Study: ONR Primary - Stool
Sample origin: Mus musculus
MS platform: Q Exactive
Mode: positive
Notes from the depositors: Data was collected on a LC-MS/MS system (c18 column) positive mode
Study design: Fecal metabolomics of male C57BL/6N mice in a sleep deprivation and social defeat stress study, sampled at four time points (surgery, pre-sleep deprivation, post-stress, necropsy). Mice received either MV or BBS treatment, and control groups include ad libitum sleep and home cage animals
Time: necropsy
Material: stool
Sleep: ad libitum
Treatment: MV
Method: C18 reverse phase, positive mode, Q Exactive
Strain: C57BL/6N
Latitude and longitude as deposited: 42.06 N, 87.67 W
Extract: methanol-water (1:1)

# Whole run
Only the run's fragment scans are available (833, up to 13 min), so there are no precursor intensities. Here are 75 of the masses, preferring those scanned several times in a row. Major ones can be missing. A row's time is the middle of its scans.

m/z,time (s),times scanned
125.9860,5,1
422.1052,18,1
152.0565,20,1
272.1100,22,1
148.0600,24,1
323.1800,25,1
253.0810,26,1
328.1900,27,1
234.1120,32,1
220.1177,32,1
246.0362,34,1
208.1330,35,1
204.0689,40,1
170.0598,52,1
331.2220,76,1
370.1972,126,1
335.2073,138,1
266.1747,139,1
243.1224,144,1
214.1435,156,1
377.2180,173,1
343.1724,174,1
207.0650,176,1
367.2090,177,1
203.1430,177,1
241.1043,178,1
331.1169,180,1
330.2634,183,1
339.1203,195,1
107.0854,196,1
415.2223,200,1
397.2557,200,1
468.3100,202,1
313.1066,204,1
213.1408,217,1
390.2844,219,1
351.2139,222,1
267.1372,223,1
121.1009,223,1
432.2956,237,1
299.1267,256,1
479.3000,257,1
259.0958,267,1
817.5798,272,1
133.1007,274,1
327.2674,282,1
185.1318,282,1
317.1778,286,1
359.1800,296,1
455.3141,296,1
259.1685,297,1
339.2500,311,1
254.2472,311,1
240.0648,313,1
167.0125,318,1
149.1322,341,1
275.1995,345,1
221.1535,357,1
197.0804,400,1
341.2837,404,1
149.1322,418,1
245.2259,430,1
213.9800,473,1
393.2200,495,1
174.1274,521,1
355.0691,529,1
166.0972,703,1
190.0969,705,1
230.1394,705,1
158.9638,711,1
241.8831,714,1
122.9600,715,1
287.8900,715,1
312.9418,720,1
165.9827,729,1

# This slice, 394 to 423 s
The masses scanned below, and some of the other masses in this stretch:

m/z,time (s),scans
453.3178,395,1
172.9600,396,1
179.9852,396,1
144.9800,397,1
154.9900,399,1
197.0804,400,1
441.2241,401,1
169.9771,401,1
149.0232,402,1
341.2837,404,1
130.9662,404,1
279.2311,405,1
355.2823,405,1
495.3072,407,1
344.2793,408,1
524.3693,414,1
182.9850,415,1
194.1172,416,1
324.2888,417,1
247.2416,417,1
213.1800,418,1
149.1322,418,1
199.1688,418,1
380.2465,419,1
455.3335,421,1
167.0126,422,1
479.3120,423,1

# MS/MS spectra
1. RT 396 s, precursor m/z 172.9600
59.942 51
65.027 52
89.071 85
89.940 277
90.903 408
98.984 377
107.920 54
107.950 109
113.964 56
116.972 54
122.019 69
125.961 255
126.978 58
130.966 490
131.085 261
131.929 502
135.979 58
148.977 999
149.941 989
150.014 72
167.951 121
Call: Likely inorganic or metal-containing ion. Confidence 0.80.

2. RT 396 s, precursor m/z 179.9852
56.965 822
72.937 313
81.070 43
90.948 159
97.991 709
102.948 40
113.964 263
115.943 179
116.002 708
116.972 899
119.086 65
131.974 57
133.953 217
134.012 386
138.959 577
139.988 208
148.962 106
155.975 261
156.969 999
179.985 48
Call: Likely inorganic or metal-containing ion. Confidence 0.80.

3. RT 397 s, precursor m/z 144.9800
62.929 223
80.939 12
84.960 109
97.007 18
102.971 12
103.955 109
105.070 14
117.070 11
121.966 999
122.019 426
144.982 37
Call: Likely inorganic or metal-containing ion. Confidence 0.80.

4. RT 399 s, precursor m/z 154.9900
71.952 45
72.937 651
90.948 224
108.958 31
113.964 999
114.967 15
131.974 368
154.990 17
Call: Likely inorganic or metal-containing ion. Confidence 0.80.

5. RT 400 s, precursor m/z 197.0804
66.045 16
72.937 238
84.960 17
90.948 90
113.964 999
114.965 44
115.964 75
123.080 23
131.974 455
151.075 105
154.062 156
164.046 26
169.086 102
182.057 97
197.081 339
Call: Likely formula C10H12O4 ([M+H]+, ion C10H13O4+). Much of the strong signal is not assigned to this ion.

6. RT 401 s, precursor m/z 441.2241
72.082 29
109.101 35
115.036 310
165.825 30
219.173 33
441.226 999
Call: [M+Na]+ of C24H34O6; best candidate, uncertain: COCC(Cc1ccc(OC)c(OC)c1)C(COC)Cc1ccc(OC)c(OC)c1. A better scan would help confirm this. Confidence 0.59.
Structure candidates for C24H34O6 [M+Na]+, most likely first: COCC(Cc1ccc(OC)c(OC)c1)C(COC)Cc1ccc(OC)c(OC)c1: 0.59; other: 0.41
Assigned peaks: 109.101 C8H13+; 115.036 C3H8NaO3+; 219.173 C15H23O+; 441.226 C24H34NaO6+ (precursor)

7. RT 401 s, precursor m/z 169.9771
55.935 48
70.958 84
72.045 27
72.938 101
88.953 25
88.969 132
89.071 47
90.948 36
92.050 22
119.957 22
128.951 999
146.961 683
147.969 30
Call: Likely inorganic or metal-containing ion. Confidence 0.80.

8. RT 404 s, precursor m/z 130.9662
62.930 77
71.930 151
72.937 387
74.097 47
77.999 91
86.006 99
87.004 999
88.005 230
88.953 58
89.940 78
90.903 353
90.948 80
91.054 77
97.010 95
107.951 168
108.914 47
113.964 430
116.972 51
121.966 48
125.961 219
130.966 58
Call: Likely inorganic or metal-containing ion. Confidence 0.80.

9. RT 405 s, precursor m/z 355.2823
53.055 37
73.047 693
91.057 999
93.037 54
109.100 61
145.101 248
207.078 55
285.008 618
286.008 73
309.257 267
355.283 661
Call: Likely siloxane background ion. Confidence 0.95.

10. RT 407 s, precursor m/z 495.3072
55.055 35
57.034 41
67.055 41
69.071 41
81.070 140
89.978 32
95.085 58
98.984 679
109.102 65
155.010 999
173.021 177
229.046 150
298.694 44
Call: Likely formula C24H47O8P ([M+H]+, ion C24H48O8P+). Confidence 0.99. Class: Glycerophospholipids.
Assigned peaks: 57.034 C3H5O+; 67.055 C5H7+; 69.071 C5H9+; 81.070 C6H9+; 95.085 C7H11+; 98.984 H4O4P+; 109.102 C8H13+; 155.010 C3H8O5P+; 173.021 C3H10O6P+; 229.046 C6H14O7P+

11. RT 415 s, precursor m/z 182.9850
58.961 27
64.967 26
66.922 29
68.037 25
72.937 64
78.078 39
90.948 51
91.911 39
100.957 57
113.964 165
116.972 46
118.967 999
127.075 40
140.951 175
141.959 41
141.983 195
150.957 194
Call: Likely inorganic or metal-containing ion. Confidence 0.80.

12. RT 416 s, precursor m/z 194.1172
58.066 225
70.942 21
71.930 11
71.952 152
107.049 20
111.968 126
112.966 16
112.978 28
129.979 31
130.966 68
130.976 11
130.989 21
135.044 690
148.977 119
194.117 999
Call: [M]+ of C11H16NO2; best candidate, uncertain: (4-carboxyphenyl)methyl-trimethylazanium, C[N+](C)(C)Cc1ccc(C(=O)O)cc1. Confidence 0.53.
Structure candidates for C11H16NO2 [M]+, most likely first: (4-carboxyphenyl)methyl-trimethylazanium, C[N+](C)(C)Cc1ccc(C(=O)O)cc1: 0.53; other: 0.47
Assigned peaks: 58.066 C3H8N+; 135.044 C8H7O2+; 194.117 C11H16NO2+ (precursor)

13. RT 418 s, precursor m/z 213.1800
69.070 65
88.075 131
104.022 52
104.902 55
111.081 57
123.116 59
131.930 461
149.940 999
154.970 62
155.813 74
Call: No confident match or formula.

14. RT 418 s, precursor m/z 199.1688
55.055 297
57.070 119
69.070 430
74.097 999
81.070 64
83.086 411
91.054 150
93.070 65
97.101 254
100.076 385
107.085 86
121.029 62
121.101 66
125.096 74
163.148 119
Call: Likely formula C12H22O2 ([M+H]+, ion C12H23O2+). Confidence 0.85.
Assigned peaks: 55.055 C4H7+; 57.070 C4H9+; 69.070 C5H9+; 81.070 C6H9+; 83.086 C6H11+; 91.054 C7H7+; 93.070 C7H9+; 97.101 C7H13+; 107.085 C8H11+; 121.101 C9H13+; 125.096 C8H13O+; 163.148 C12H19+

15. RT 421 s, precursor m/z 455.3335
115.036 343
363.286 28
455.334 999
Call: Likely formula C24H48O6 ([M+Na]+, ion C24H48NaO6+). Confidence 1.00.
Assigned peaks: 115.036 C3H8NaO3+; 363.286 C21H40NaO3+; 455.334 C24H48NaO6+ (precursor)

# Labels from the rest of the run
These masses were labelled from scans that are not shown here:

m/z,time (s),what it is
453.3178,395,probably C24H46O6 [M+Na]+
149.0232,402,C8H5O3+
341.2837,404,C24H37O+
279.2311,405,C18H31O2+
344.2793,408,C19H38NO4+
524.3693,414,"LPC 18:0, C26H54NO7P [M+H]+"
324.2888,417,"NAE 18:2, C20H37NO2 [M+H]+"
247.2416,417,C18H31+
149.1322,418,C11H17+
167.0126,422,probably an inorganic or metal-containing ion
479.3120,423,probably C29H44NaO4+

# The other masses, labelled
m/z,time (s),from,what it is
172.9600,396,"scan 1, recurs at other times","probably an inorganic or metal-containing ion (perhaps background, or a peak's tail)"
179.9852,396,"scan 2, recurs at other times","probably an inorganic or metal-containing ion (perhaps background, or a peak's tail)"
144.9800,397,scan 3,probably an inorganic or metal-containing ion
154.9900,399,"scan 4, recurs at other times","probably an inorganic or metal-containing ion (perhaps background, or a peak's tail)"
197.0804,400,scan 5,probably C10H12O4 [M+H]+ (the spectrum may be mixed)
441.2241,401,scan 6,"tentatively COCC(Cc1ccc(OC)c(OC)c1)C(COC)Cc1ccc(OC)c(OC)c1, C24H34O6 [M+Na]+"
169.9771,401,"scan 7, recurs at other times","probably an inorganic or metal-containing ion (perhaps background, or a peak's tail)"
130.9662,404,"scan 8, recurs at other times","probably an inorganic or metal-containing ion (perhaps background, or a peak's tail)"
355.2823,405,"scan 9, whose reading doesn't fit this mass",no label
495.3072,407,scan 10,probably C24H47O8P [M+H]+
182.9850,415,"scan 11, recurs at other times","probably an inorganic or metal-containing ion (perhaps background, or a peak's tail)"
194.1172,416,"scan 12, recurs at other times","tentatively (4-carboxyphenyl)methyl-trimethylazanium, C11H16NO2 [M]+, usually a lab contaminant (perhaps background, or a peak's tail)"
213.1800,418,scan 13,no label
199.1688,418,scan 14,probably C12H22O2 [M+H]+
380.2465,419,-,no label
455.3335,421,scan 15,probably C24H48O6 [M+Na]+